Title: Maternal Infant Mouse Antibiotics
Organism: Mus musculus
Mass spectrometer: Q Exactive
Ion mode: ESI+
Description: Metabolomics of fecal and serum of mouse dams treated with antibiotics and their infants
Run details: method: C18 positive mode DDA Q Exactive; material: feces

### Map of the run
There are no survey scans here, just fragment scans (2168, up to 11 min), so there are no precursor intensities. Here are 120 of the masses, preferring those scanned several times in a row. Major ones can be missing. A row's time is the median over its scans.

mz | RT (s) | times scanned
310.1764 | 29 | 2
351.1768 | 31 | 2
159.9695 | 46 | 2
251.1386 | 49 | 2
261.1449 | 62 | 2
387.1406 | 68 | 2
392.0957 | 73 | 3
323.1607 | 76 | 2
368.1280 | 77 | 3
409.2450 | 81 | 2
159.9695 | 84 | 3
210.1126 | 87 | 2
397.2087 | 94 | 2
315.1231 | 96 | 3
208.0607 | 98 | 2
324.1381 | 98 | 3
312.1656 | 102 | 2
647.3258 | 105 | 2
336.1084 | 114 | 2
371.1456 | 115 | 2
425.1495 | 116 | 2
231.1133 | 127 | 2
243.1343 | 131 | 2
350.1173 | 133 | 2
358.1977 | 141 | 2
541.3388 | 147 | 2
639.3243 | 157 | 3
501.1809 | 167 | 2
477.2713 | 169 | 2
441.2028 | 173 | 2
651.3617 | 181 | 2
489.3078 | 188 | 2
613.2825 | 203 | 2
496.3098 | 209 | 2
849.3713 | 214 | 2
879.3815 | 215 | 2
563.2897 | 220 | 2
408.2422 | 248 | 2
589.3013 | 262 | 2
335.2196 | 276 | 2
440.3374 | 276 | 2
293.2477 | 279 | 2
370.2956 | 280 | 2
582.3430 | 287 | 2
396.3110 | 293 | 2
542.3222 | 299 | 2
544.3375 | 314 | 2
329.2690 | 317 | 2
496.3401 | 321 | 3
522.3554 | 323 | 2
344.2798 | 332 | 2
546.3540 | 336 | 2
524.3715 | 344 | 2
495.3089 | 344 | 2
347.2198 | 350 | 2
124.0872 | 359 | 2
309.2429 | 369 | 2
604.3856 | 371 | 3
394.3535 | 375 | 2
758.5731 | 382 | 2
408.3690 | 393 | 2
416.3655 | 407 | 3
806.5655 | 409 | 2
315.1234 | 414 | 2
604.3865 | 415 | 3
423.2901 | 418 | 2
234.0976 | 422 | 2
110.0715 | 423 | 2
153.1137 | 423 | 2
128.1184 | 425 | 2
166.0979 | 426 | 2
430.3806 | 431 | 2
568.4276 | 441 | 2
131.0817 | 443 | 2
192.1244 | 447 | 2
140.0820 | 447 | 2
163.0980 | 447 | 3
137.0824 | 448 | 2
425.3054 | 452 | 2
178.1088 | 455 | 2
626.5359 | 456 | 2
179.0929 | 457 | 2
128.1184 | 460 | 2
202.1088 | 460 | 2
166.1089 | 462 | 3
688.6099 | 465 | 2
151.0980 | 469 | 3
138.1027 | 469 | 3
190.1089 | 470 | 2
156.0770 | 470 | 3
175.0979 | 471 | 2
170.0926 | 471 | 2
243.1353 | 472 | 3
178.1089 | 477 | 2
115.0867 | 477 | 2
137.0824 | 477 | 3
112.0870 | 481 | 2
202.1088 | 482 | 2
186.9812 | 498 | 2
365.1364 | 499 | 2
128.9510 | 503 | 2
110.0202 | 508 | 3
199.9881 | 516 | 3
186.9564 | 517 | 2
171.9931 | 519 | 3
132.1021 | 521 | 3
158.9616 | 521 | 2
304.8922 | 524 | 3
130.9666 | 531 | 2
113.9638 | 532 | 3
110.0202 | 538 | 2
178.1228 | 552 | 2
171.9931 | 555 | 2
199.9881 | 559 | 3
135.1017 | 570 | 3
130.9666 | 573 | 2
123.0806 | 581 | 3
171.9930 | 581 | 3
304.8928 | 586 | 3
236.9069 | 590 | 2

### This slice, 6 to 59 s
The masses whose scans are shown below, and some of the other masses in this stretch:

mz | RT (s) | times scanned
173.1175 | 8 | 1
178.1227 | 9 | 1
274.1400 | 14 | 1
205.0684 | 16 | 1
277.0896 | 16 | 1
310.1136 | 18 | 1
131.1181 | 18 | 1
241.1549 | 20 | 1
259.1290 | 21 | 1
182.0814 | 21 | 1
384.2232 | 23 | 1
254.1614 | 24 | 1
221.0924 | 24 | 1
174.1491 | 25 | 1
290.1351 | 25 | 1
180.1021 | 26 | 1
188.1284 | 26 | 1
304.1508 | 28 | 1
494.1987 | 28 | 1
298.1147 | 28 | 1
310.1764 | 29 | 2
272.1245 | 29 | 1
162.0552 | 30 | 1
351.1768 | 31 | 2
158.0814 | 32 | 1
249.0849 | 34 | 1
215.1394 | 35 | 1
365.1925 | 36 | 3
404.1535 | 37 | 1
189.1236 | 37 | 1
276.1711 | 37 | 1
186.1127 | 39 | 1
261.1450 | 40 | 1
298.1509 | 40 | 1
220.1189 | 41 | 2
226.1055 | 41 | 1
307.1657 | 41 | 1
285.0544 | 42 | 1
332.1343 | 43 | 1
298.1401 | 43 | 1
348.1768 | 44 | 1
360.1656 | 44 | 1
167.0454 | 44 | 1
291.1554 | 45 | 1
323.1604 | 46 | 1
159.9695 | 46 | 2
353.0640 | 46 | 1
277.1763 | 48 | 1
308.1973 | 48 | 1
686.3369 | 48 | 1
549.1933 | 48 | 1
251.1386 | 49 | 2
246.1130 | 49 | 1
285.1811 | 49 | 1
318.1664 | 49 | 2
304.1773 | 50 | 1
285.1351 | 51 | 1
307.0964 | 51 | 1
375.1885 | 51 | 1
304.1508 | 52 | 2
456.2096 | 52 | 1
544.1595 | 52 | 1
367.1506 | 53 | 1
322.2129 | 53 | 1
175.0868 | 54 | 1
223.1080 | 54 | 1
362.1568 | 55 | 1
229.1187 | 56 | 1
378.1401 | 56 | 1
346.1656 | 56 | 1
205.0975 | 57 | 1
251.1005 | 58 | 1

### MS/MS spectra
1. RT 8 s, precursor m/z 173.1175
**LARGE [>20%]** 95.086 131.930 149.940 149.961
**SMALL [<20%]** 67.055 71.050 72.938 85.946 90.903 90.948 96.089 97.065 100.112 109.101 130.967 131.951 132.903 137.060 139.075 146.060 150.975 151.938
Likely formula C9H16O3 ([M+H]+, ion C9H17O3+). Much of the strong signal is not assigned to this ion.

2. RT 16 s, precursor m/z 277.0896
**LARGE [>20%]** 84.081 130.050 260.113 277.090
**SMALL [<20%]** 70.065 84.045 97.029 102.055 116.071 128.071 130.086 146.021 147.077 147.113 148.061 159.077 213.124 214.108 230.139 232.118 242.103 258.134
By mass alone: 159.077 C6H11N2O3+, 148.061 C5H10NO4+, 147.077 C5H11N2O3+, 130.086 C6H12NO2+, 130.050 C5H8NO3+, 128.071 C6H10NO2+, 116.071 C5H10NO2+, 102.055 C4H8NO2+, 97.029 C5H5O2+, 84.081 C5H10N+, 84.045 C4H6NO+, 70.065 C4H8N+. No confident formula. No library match.

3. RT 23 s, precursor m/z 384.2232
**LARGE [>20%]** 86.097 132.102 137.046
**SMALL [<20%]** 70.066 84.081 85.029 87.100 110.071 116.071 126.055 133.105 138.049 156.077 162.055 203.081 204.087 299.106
By mass alone: 137.046 C5H5N4O+, 132.102 C6H14NO2+, 126.055 C6H8NO2+, 116.071 C5H10NO2+, 86.097 C5H12N+, 70.066 C4H8N+. No confident formula. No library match.

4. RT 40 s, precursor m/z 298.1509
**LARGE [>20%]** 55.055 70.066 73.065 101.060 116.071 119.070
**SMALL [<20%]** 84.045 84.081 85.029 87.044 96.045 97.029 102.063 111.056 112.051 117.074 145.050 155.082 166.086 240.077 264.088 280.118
By mass alone: 166.086 C9H12NO2+, 155.082 C7H11N2O2+, 119.070 C5H11O3+, 116.071 C5H10NO2+, 111.056 C5H7N2O+, 101.060 C5H9O2+, 97.029 C5H5O2+, 85.029 C4H5O2+, 84.081 C5H10N+, 73.065 C4H9O+, 70.066 C4H8N+, 55.055 C4H7+. Formula candidates: C12H20N5O4+, score 0.17. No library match.

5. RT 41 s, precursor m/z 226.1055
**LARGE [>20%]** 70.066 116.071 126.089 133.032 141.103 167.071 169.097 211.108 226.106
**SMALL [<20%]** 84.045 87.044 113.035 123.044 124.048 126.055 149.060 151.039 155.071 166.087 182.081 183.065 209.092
Best ion formula, uncertain: C9H17NNaO4+. Another ion of the same compound would help confirm this.

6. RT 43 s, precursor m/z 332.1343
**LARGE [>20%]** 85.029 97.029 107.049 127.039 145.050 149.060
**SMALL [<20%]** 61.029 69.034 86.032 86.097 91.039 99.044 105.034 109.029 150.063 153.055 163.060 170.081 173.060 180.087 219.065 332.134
Tentatively O=C(O)Cc1ccc(OC2OC(CO)C(O)C(O)C2O)cc1 or a related isomer (C14H18O8, [M+NH4]+). Confidence 0.50.
Annotated peaks:
- m/z 332.134 precursor
- m/z 219.065 C12H11O4+
- m/z 180.087 C6H14NO5+ loss of C8H8O3
- m/z 173.060 C11H9O2+
- m/z 170.081 C8H12NO3+ loss of C6H10O5
- m/z 163.060 C6H11O5+ loss of C8H11NO3
- m/z 153.055 C8H9O3+ loss of C6H13NO5
- m/z 149.060 C9H9O2+ loss of C5H13NO6
- m/z 145.050 C6H9O4+ loss of C8H13NO4
- m/z 127.039 C6H7O3+
- m/z 109.029 C6H5O2+
- m/z 107.049 C7H7O+
- m/z 105.034 C7H5O+
- m/z 99.044 C5H7O2+
- m/z 97.029 C5H5O2+
- m/z 91.039 C3H7O3+
- m/z 85.029 C4H5O2+
- m/z 69.034 C4H5O+
- m/z 61.029 C2H5O2+

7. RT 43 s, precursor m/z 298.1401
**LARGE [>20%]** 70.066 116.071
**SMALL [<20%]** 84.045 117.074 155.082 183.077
Likely formula C13H19N3O5 ([M+H]+, ion C13H20N3O5+). Confidence 0.85.
Annotated peaks:
- m/z 155.082 C7H11N2O2+ loss of C6H9NO3
- m/z 116.071 C5H10NO2+ loss of C8H10N2O3
- m/z 70.066 C4H8N+
Structure candidates for C13H19N3O5 [M+H]+, most likely first:
- CC(NC(=O)C1CCC(=O)N1)C(=O)N1CCCC1C(=O)O (in silico) (22%)
- not listed (78%)

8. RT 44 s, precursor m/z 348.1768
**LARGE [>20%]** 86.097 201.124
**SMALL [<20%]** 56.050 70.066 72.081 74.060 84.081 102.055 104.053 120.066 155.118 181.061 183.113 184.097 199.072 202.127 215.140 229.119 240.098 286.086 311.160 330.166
Likely formula C14H25N3O7 ([M+H]+, ion C14H26N3O7+). Confidence 0.97.
Annotated peaks:
- m/z 330.166 C14H24N3O6+ loss of H2O
- m/z 229.119 C10H17N2O4+ loss of C4H9NO3
- m/z 215.140 C10H19N2O3+ loss of C4H7NO4
- m/z 201.124 C9H17N2O3+ loss of C5H9NO4
- m/z 199.072 C8H11N2O4+ loss of C6H15NO3
- m/z 184.097 C9H14NO3+ loss of C5H12N2O4
- m/z 181.061 C8H9N2O3+
- m/z 155.118 C8H15N2O+ loss of C6H11NO6
- m/z 120.066 C4H10NO3+
- m/z 102.055 C4H8NO2+
- m/z 86.097 C5H12N+
- m/z 84.081 C5H10N+
- m/z 74.060 C3H8NO+
- m/z 72.081 C4H10N+
- m/z 70.066 C4H8N+
- m/z 56.050 C3H6N+
Structure candidates for C14H25N3O7 [M+H]+, most likely first:
- Asp-Leu-Thr, CC(C)CC(NC(=O)C(N)CC(=O)O)C(=O)NC(C(=O)O)C(C)O (20%)
- Asp-Ile-Thr, CCC(C)C(NC(=O)C(N)CC(=O)O)C(=O)NC(C(=O)O)C(C)O (13%)
- not listed (67%)

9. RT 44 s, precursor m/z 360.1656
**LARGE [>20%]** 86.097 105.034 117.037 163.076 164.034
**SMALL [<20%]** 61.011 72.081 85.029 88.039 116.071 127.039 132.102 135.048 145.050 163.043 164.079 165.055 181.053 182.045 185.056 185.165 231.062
Composition C16H26NO8+; not identified further. Confidence 0.99.
Annotated peaks:
- m/z 182.045 C8H8NO4+ loss of C8H18O4
- m/z 165.055 C9H9O3+ loss of C7H17NO5
- m/z 164.034 C8H6NO3+
- m/z 163.076 C10H11O2+ loss of C6H15NO6
- m/z 145.050 C6H9O4+
- m/z 127.039 C6H7O3+
- m/z 105.034 C7H5O+
- m/z 85.029 C4H5O2+

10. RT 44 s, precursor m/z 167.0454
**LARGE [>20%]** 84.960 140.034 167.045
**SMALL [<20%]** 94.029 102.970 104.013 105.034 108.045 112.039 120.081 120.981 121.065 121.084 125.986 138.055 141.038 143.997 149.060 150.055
Likely formula C7H6N2O3 ([M+H]+, ion C7H7N2O3+). Confidence 0.98. Likely class: Pyridines and derivatives.
Annotated peaks:
- m/z 167.045 precursor
- m/z 140.034 C6H6NO3+ loss of HCN
- m/z 108.045 C6H6NO+ loss of CHNO2
Structure candidates for C7H6N2O3 [M+H]+, most likely first:
- 6-carbamoylpyridine-2-carboxylic acid, NC(=O)c1cccc(C(=O)O)n1 (12%)
- 2-carbamoylpyridine-4-carboxylic acid, NC(=O)c1cc(C(=O)O)ccn1 (8%)
- not listed (80%)

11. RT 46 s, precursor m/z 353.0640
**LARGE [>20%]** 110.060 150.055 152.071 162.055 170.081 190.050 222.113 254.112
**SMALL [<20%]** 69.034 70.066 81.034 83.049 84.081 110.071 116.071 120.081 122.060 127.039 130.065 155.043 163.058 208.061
Comes out with scan 6, and the two masses fit one molecule, C14H18O8, as [M+NH4]+ there and [M+K]+ here. Without that clue: By mass alone: 170.081 C8H12NO3+, 152.071 C8H10NO2+, 130.065 C9H8N+, 127.039 C6H7O3+, 122.060 C7H8NO+, 120.081 C8H10N+, 116.071 C5H10NO2+, 110.071 C5H8N3+, 110.060 C6H8NO+, 84.081 C5H10N+, 83.049 C5H7O+, 81.034 C5H5O+, 70.066 C4H8N+, 69.034 C4H5O+. No confident formula. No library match.

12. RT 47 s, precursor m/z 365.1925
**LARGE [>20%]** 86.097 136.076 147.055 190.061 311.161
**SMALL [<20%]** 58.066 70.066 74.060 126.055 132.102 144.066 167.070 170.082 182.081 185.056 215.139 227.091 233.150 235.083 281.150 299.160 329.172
Likely formula C15H28N2O8 ([M+H]+, ion C15H29N2O8+). A better scan would help confirm this. Confidence 0.78.
Annotated peaks:
- m/z 329.172 C15H25N2O6+ loss of 2 H2O
- m/z 311.161 C15H23N2O5+ loss of 3 H2O
- m/z 299.160 C14H23N2O5+
- m/z 281.150 C14H21N2O4+
- m/z 233.150 C10H21N2O4+ loss of C5H8O4
- m/z 215.139 C10H19N2O3+ loss of C5H10O5
- m/z 185.056 C7H9N2O4+
- m/z 182.081 C9H12NO3+
- m/z 170.082 C8H12NO3+ loss of C7H17NO5
- m/z 167.070 C9H11O3+
- m/z 147.055 C8H7N2O+
- m/z 144.066 C6H10NO3+
- m/z 136.076 C8H10NO+
- m/z 132.102 C6H14NO2+
- m/z 126.055 C6H8NO2+
- m/z 86.097 C5H12N+
- m/z 74.060 C3H8NO+
- m/z 70.066 C4H8N+
- m/z 58.066 C3H8N+

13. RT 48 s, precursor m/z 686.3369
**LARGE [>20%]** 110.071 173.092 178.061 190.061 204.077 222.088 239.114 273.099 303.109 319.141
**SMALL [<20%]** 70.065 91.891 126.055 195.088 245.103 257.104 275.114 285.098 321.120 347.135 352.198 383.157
By mass alone: 173.092 C7H13N2O3+, 126.055 C6H8NO2+, 110.071 C5H8N3+, 70.065 C4H8N+. No confident formula. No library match.

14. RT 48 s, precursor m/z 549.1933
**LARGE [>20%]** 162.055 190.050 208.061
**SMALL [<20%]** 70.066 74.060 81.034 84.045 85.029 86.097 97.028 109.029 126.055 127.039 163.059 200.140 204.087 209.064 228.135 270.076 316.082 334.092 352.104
Likely formula C22H29NO14 ([M+NH4]+, ion C22H33N2O14+). Confidence 0.98.
Annotated peaks:
- m/z 352.104 C16H18NO8+ loss of C6H15NO6
- m/z 208.061 C10H10NO4+
- m/z 190.050 C10H8NO3+
- m/z 162.055 C9H8NO2+
- m/z 127.039 C6H7O3+
- m/z 126.055 C6H8NO2+
- m/z 109.029 C6H5O2+
- m/z 86.097 C5H12N+
- m/z 85.029 C4H5O2+
- m/z 84.045 C4H6NO+
- m/z 70.066 C4H8N+

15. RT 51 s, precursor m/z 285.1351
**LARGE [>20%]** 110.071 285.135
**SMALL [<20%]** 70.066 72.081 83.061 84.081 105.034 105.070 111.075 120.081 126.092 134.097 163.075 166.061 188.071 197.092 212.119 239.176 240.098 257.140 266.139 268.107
Likely formula C15H16N4O2 ([M+H]+, ion C15H17N4O2+). Confidence 0.78.
Annotated peaks:
- m/z 285.135 precursor
- m/z 257.140 C14H17N4O+ loss of CO
- m/z 212.119 C13H14N3+ loss of C2H3NO2
- m/z 188.071 C11H10NO2+ loss of C4H7N3
- m/z 166.061 C7H8N3O2+ loss of C8H9N
- m/z 163.075 C10H11O2+ loss of C5H6N4
- m/z 134.097 C9H12N+ loss of C6H5N3O2
- m/z 126.092 C7H12NO+ loss of C8H5N3O
- m/z 120.081 C8H10N+ loss of C7H7N3O2
- m/z 110.071 C5H8N3+ loss of C10H9NO2
- m/z 105.070 C8H9+ loss of C7H8N4O2
- m/z 105.034 C7H5O+ loss of C8H12N4O
- m/z 84.081 C5H10N+
- m/z 83.061 C4H7N2+
- m/z 72.081 C4H10N+
- m/z 70.066 C4H8N+
Structure candidates, most likely first:
- CYCLO(-HIS-PHE), O=C1NC(Cc2cnc[nH]2)C(=O)NC1Cc1ccccc1 as [M+H]+ (45%)
- Phe-his, NC(Cc1ccccc1)C(=O)NC(Cc1cnc[nH]1)C(=O)O as [M+H-H2O]+ (7%)
- not listed (48%)

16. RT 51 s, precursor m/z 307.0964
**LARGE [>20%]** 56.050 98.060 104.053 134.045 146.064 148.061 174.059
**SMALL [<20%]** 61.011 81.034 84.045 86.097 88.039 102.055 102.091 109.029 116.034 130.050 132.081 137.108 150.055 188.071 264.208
Likely formula C11H18N2O6S ([M+H]+, ion C11H19N2O6S+). Confidence 0.95. Likely class: Carboxylic acids and derivatives.
Annotated peaks:
- m/z 174.059 C7H12NO2S+ loss of C4H7NO4
- m/z 150.055 C8H8NO2+
- m/z 148.061 C5H10NO4+ loss of C6H9NO2S
- m/z 146.064 C6H12NOS+ loss of C5H7NO5
- m/z 137.108 C8H13N2+ loss of C3H6O6S
- m/z 134.045 C4H8NO4+ loss of C7H11NO2S
- m/z 132.081 C9H10N+
- m/z 130.050 C5H8NO3+ loss of C6H11NO3S
- m/z 116.034 C4H6NO3+ loss of C7H13NO3S
- m/z 109.029 C6H5O2+ loss of C5H14N2O4S
- m/z 104.053 C4H10NS+
- m/z 102.091 C5H12NO+
- m/z 102.055 C4H8NO2+
- m/z 98.060 C5H8NO+
- m/z 88.039 C3H6NO2+
- m/z 86.097 C5H12N+
- m/z 84.045 C4H6NO+
- m/z 81.034 C5H5O+
- m/z 61.011 C2H5S+
- m/z 56.050 C3H6N+
Structure candidates for C11H18N2O6S [M+H]+, most likely first:
- CSCCC(NC(C)=O)C(=O)NC(CC(=O)O)C(=O)O (in silico) (23%)
- not listed (77%)

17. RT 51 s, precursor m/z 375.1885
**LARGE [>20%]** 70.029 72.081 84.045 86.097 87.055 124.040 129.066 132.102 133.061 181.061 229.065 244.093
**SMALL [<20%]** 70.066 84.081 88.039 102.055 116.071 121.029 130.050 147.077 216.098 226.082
Likely formula C15H26N4O7 ([M+H]+, ion C15H27N4O7+). Confidence 0.97.
Annotated peaks:
- m/z 244.093 C9H14N3O5+ loss of C6H13NO2
- m/z 226.082 C9H12N3O4+ loss of C6H15NO3
- m/z 216.098 C8H14N3O4+ loss of C7H13NO3
- m/z 181.061 C8H9N2O3+ loss of C7H18N2O4
- m/z 147.077 C5H11N2O3+
- m/z 133.061 C4H9N2O3+
- m/z 132.102 C6H14NO2+
- m/z 130.050 C5H8NO3+
- m/z 129.066 C5H9N2O2+
- m/z 124.040 C6H6NO2+
- m/z 121.029 C7H5O2+
- m/z 116.071 C5H10NO2+
- m/z 102.055 C4H8NO2+
- m/z 88.039 C3H6NO2+
- m/z 87.055 C3H7N2O+
- m/z 86.097 C5H12N+
- m/z 84.081 C5H10N+
- m/z 84.045 C4H6NO+
- m/z 72.081 C4H10N+
- m/z 70.066 C4H8N+
- m/z 70.029 C3H4NO+

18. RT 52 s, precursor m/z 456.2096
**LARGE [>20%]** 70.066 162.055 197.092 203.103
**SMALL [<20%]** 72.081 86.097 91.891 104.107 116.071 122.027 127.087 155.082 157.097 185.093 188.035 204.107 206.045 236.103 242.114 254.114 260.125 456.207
Likely formula C19H29N5O8 ([M+H]+, ion C19H30N5O8+). Confidence 0.97.
Annotated peaks:
- m/z 456.207 precursor
- m/z 260.125 C10H18N3O5+ loss of C9H12N2O3
- m/z 254.114 C11H16N3O4+
- m/z 203.103 C8H15N2O4+
- m/z 197.092 C9H13N2O3+
- m/z 185.093 C8H13N2O3+
- m/z 162.055 C9H8NO2+
- m/z 155.082 C7H11N2O2+
- m/z 127.087 C6H11N2O+
- m/z 116.071 C5H10NO2+
- m/z 86.097 C5H12N+
- m/z 72.081 C4H10N+
- m/z 70.066 C4H8N+
Structure candidates for C19H29N5O8 [M+H]+, most likely first:
- CC(=O)NCC(=O)N1CCCC1C(=O)NCC(=O)N1CCCC1C(=O)NC(CO)C(=O)O (in silico) (13%)
- not listed (87%)

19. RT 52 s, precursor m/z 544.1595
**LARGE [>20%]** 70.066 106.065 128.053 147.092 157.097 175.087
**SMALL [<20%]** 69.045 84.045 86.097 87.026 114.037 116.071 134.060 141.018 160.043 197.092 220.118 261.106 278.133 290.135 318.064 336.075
By mass alone: 157.097 C7H13N2O2+, 147.092 C9H11N2+, 141.018 C6H5O4+, 116.071 C5H10NO2+, 106.065 C7H8N+, 86.097 C5H12N+, 84.045 C4H6NO+, 70.066 C4H8N+, 69.045 C3H5N2+. Formula candidates: C22H30N3O11S+, score 0.15. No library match.

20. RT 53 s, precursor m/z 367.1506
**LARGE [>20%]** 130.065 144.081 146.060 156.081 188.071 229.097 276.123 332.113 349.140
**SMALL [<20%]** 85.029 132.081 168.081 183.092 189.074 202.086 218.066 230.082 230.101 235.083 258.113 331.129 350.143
C17H22N2O7, [M+H]+: 1-beta-D-Glucopyranosyl-L-tryptophan or an isomer (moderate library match). NC(Cc1cn(C2OC(CO)C(O)C(O)C2O)c2ccccc12)C(=O)O. Class: Nucleoside and nucleotide analogues.
Annotated peaks:
- m/z 332.113 C17H18NO6+ loss of H2O + NH3
- m/z 276.123 C15H18NO4+ loss of C2H5NO3
- m/z 258.113 C15H16NO3+ loss of C2H7NO4
- m/z 230.082 C13H12NO3+ loss of C4H11NO4
- m/z 229.097 C13H13N2O2+ loss of C4H10O5
- m/z 218.066 C8H12NO6+ loss of C9H11NO
- m/z 202.086 C12H12NO2+ loss of C5H11NO5
- m/z 188.071 C11H10NO2+ loss of C6H13NO5
- m/z 183.092 C12H11N2+ loss of C5H12O7
- m/z 168.081 C12H10N+ loss of C5H13NO7
- m/z 156.081 C11H10N+
- m/z 146.060 C9H8NO+
- m/z 144.081 C10H10N+
- m/z 132.081 C9H10N+
- m/z 130.065 C9H8N+
- m/z 85.029 C4H5O2+

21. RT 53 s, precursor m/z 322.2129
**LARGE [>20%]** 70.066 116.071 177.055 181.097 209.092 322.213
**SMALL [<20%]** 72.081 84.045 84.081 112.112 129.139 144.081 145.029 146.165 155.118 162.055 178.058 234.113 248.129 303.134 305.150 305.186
Likely formula C17H27N3O3 ([M+H]+, ion C17H28N3O3+). Confidence 0.98.
Annotated peaks:
- m/z 322.213 precursor
- m/z 305.186 C17H25N2O3+ loss of NH3
- m/z 248.129 C14H18NO3+ loss of C3H10N2
- m/z 234.113 C13H16NO3+ loss of C4H12N2
- m/z 209.092 C10H13N2O3+ loss of C7H15N
- m/z 181.097 C9H13N2O2+ loss of C8H15NO
- m/z 177.055 C10H9O3+ loss of C7H19N3
- m/z 162.055 C9H8NO2+ loss of C8H20N2O
- m/z 146.165 C7H20N3+ loss of C10H8O3
- m/z 145.029 C9H5O2+
- m/z 144.081 C10H10N+ loss of C7H18N2O3
- m/z 129.139 C7H17N2+ loss of C10H11NO3
- m/z 116.071 C5H10NO2+
- m/z 112.112 C7H14N+
- m/z 84.081 C5H10N+
- m/z 84.045 C4H6NO+
- m/z 72.081 C4H10N+
- m/z 70.066 C4H8N+
Structure candidates for C17H27N3O3 [M+H]+, most likely first:
- COc1cc(C=CC(=O)NCCCCNCCCN)ccc1O (26%)
- COc1cc(C=CC(=O)NCCCNCCCCN)ccc1O (in silico) (5%)
- not listed (69%)

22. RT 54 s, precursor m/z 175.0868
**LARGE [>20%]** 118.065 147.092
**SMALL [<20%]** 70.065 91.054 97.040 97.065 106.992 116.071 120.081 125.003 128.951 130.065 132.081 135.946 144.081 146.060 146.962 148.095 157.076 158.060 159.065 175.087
Composition C10H11N2O+; not identified further. Confidence 0.99.
Annotated peaks:
- m/z 175.087 precursor
- m/z 157.076 C10H9N2+ loss of H2O
- m/z 147.092 C9H11N2+ loss of CO
- m/z 146.060 C9H8NO+ loss of CH3N
- m/z 132.081 C9H10N+ loss of HNCO
- m/z 130.065 C9H8N+ loss of CH3NO
- m/z 120.081 C8H10N+ loss of C2HNO
- m/z 118.065 C8H8N+ loss of C2H3NO
- m/z 97.040 C4H5N2O+ loss of C6H6
- m/z 91.054 C7H7+ loss of C3H4N2O
- m/z 70.065 C4H8N+ loss of C6H3NO

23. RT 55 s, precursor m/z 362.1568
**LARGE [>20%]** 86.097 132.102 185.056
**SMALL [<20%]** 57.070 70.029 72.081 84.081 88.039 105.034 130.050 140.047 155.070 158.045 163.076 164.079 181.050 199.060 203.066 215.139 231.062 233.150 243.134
Likely formula C14H23N3O8 ([M+H]+, ion C14H24N3O8+). Confidence 0.97.
Annotated peaks:
- m/z 243.134 C11H19N2O4+ loss of C3H5NO4
- m/z 233.150 C10H21N2O4+ loss of C4H3NO4
- m/z 231.062 C8H11N2O6+ loss of C6H13NO2
- m/z 215.139 C10H19N2O3+ loss of C4H5NO5
- m/z 203.066 C7H11N2O5+ loss of C7H13NO3
- m/z 199.060 C9H11O5+ loss of C5H13N3O3
- m/z 185.056 C7H9N2O4+ loss of C7H15NO4
- m/z 181.050 C9H9O4+ loss of C5H15N3O4
- m/z 163.076 C10H11O2+ loss of C4H13N3O6
- m/z 158.045 C6H8NO4+
- m/z 155.070 C8H11O3+
- m/z 132.102 C6H14NO2+
- m/z 130.050 C5H8NO3+
- m/z 105.034 C7H5O+
- m/z 88.039 C3H6NO2+
- m/z 86.097 C5H12N+
- m/z 84.081 C5H10N+
- m/z 72.081 C4H10N+
- m/z 70.029 C3H4NO+
- m/z 57.070 C4H9+
Structure candidates for C14H23N3O8 [M+H]+, most likely first:
- Asp-Asp-Ile, CCC(C)C(NC(=O)C(CC(=O)O)NC(=O)C(N)CC(=O)O)C(=O)O (10%)
- Asp-Asp-Leu, CC(C)CC(NC(=O)C(CC(=O)O)NC(=O)C(N)CC(=O)O)C(=O)O (8%)
- not listed (82%)

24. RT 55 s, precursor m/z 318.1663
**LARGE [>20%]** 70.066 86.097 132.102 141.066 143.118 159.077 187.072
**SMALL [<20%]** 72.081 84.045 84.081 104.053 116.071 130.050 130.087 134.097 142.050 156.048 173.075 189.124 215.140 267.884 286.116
Likely formula C13H23N3O6 ([M+H]+, ion C13H24N3O6+). Confidence 0.94.
Annotated peaks:
- m/z 215.140 C10H19N2O3+ loss of C3H5NO3
- m/z 189.124 C8H17N2O3+ loss of C5H7NO3
- m/z 187.072 C7H11N2O4+ loss of C6H13NO2
- m/z 159.077 C6H11N2O3+ loss of C7H13NO3
- m/z 143.118 C7H15N2O+ loss of C6H9NO5
- m/z 142.050 C6H8NO3+ loss of C7H16N2O3
- m/z 141.066 C6H9N2O2+ loss of C7H15NO4
- m/z 134.097 C9H12N+ loss of C4H12N2O6
- m/z 132.102 C6H14NO2+ loss of C7H10N2O4
- m/z 130.087 C6H12NO2+ loss of C7H12N2O4
- m/z 130.050 C5H8NO3+ loss of C8H16N2O3
- m/z 116.071 C5H10NO2+
- m/z 86.097 C5H12N+
- m/z 84.081 C5H10N+
- m/z 84.045 C4H6NO+
- m/z 72.081 C4H10N+
- m/z 70.066 C4H8N+
Structure candidates for C13H23N3O6 [M+H]+, most likely first:
- Glu-Gly-Ile, CCC(C)C(NC(=O)CNC(=O)C(N)CCC(=O)O)C(=O)O (9%)
- Glu-Gly-Leu, CC(C)CC(NC(=O)CNC(=O)C(N)CCC(=O)O)C(=O)O (4%)
- Gly-Glu-Ile, CCC(C)C(NC(=O)C(CCC(=O)O)NC(=O)CN)C(=O)O (4%)
- Gly-Glu-Leu, CC(C)CC(NC(=O)C(CCC(=O)O)NC(=O)CN)C(=O)O (3%)
- not listed (80%)

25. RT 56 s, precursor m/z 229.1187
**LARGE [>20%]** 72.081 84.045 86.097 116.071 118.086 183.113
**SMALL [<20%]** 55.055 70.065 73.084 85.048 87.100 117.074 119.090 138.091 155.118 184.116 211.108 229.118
Composition C10H17N2O4+; not identified further. Confidence 1.00.
Annotated peaks:
- m/z 229.118 precursor
- m/z 183.113 C9H15N2O2+ loss of CH2O2
- m/z 155.118 C8H15N2O+ loss of C2H2O3
- m/z 138.091 C8H12NO+ loss of C2H5NO3
- m/z 118.086 C5H12NO2+ loss of C5H5NO2
- m/z 116.071 C5H10NO2+ loss of C5H7NO2
- m/z 86.097 C5H12N+ loss of C5H5NO4
- m/z 84.045 C4H6NO+ loss of C6H11NO3
- m/z 72.081 C4H10N+ loss of C6H7NO4
- m/z 70.065 C4H8N+ loss of C6H9NO4

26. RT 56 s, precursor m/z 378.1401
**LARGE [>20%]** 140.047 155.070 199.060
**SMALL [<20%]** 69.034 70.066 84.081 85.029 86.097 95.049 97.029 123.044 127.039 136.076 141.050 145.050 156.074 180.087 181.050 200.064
[M+NH4]+ of C15H20O10: Glucosyringic acid, COc1cc(C(=O)O)cc(OC)c1OC1OC(CO)C(O)C(O)C1O, or an isomer much like it. Confidence 0.94. Likely class: Tannins.
Annotated peaks:
- m/z 199.060 C9H11O5+ loss of C6H13NO5
- m/z 181.050 C9H9O4+ loss of C6H15NO6
- m/z 180.087 C6H14NO5+ loss of C9H10O5
- m/z 155.070 C8H11O3+
- m/z 145.050 C6H9O4+
- m/z 140.047 C7H8O3+•
- m/z 123.044 C7H7O2+
- m/z 95.049 C6H7O+
- m/z 85.029 C4H5O2+
Structure candidates for C15H20O10 [M+NH4]+, most likely first:
- Glucosyringic acid, COc1cc(C(=O)O)cc(OC)c1OC1OC(CO)C(O)C(O)C1O (40%)
- Benzoic acid + 1O, 2MeO, O-Hex, COc1cc(C(=O)OC2OC(CO)C(O)C(O)C2O)cc(OC)c1O (12%)
- not listed (48%)

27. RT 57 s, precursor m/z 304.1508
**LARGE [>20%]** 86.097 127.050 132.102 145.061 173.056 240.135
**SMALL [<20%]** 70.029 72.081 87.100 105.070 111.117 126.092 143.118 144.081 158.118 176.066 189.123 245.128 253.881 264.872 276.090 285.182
Likely formula C12H21N3O6 ([M+H]+, ion C12H22N3O6+). Confidence 0.94.
Annotated peaks:
- m/z 240.135 C11H18N3O3+ loss of CH2O2 + H2O
- m/z 189.123 C8H17N2O3+ loss of C4H5NO3
- m/z 176.066 C5H10N3O4+ loss of C7H12O2
- m/z 173.056 C6H9N2O4+ loss of C6H13NO2
- m/z 158.118 C8H16NO2+ loss of C4H6N2O4
- m/z 145.061 C5H9N2O3+ loss of C7H13NO3
- m/z 144.081 C10H10N+
- m/z 143.118 C7H15N2O+ loss of C5H7NO5
- m/z 132.102 C6H14NO2+ loss of C6H8N2O4
- m/z 127.050 C5H7N2O2+ loss of C7H15NO4
- m/z 126.092 C7H12NO+ loss of C5H10N2O5
- m/z 111.117 C8H15+ loss of C4H7N3O6
- m/z 105.070 C8H9+ loss of C4H13N3O6
- m/z 86.097 C5H12N+
- m/z 72.081 C4H10N+
- m/z 70.029 C3H4NO+

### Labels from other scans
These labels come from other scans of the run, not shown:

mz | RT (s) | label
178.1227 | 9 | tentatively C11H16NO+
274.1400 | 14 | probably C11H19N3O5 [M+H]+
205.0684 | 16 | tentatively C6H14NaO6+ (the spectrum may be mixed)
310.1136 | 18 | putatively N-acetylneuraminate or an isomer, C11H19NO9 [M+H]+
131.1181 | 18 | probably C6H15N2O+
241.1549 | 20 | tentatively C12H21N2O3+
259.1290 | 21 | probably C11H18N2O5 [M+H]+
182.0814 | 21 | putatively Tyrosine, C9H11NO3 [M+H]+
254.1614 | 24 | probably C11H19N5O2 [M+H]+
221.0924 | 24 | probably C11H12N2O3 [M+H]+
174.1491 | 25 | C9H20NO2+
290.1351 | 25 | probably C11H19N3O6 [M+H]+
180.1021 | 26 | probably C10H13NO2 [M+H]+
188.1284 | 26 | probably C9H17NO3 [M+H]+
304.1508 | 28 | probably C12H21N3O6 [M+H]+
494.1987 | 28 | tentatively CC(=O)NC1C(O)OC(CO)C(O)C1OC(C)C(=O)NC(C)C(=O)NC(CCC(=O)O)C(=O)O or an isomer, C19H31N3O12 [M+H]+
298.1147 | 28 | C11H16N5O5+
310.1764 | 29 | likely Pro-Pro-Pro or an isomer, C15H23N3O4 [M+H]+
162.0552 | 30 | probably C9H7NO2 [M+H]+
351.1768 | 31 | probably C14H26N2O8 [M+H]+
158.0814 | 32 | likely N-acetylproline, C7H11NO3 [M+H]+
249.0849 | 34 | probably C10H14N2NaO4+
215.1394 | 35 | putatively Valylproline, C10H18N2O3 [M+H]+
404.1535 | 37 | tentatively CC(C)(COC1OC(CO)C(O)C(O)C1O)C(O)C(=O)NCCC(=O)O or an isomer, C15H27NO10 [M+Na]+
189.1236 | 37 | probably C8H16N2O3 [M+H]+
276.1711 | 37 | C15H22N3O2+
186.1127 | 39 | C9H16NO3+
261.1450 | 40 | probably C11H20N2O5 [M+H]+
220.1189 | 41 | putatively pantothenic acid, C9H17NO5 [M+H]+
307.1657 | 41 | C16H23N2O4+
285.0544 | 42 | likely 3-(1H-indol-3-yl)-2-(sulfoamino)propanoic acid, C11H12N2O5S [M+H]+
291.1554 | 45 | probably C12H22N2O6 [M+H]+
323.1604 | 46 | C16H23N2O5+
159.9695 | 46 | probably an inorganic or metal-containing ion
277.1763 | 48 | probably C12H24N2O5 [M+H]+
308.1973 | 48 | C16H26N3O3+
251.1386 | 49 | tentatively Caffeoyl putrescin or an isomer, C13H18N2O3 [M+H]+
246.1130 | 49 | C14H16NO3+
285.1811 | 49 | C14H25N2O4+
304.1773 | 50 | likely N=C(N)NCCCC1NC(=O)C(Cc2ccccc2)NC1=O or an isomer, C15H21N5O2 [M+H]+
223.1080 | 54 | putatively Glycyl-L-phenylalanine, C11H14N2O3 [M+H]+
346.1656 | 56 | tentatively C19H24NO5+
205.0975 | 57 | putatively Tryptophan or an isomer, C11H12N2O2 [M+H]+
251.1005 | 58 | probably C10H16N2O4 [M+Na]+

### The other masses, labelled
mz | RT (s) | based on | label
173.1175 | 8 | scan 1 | probably C9H16O3 [M+H]+ (the spectrum may be mixed)
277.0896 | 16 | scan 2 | unknown
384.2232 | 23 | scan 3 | unknown
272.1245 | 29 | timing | probably [M+H-H2O]+ of the molecule that gives 290.1351 (C11H19N3O6)
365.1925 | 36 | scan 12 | probably C15H28N2O8 [M+H]+
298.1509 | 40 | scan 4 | unknown
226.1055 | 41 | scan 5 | tentatively C9H17NNaO4+
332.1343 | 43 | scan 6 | tentatively O=C(O)Cc1ccc(OC2OC(CO)C(O)C(O)C2O)cc1 or an isomer, C14H18O8 [M+NH4]+
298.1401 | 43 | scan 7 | probably C13H19N3O5 [M+H]+
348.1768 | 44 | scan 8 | probably C14H25N3O7 [M+H]+
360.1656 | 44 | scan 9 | C16H26NO8+
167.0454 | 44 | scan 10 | probably C7H6N2O3 [M+H]+
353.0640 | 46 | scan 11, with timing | probably [M+K]+ of the molecule that gives 332.1343 (tentatively O=C(O)Cc1ccc(OC2OC(CO)C(O)C(O)C2O)cc1 or an isomer)
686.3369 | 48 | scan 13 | unknown
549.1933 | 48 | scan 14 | probably C22H29NO14 [M+NH4]+
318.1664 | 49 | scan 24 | probably C13H23N3O6 [M+H]+
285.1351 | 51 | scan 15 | probably C15H16N4O2 [M+H]+
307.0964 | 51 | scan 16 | probably C11H18N2O6S [M+H]+
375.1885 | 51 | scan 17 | probably C15H26N4O7 [M+H]+
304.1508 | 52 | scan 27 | probably C12H21N3O6 [M+H]+
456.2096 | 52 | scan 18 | probably C19H29N5O8 [M+H]+
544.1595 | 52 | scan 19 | unknown
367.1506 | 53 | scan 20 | tentatively 1-beta-D-Glucopyranosyl-L-tryptophan or an isomer, C17H22N2O7 [M+H]+
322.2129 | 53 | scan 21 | probably C17H27N3O3 [M+H]+
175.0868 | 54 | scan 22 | C10H11N2O+
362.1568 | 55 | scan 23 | probably C14H23N3O8 [M+H]+
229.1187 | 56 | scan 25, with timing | probably [M+H]+ of the molecule that gives 251.1005 (C10H16N2O4)
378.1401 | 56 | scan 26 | Glucosyringic acid or an isomer, C15H20O10 [M+NH4]+

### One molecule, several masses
- At 25 s, 2 masses probably come from one molecule, C11H19N3O6: 290.1351 [M+H]+ and 272.1245 [M+H-H2O]+.
- At 43 s, 2 masses probably come from one molecule, tentatively O=C(O)Cc1ccc(OC2OC(CO)C(O)C(O)C2O)cc1 or an isomer (C14H18O8): 332.1343 [M+NH4]+ and 353.0640 [M+K]+.
- At 58 s, 2 masses probably come from one molecule, C10H16N2O4: 251.1005 [M+Na]+ and 229.1187 [M+H]+.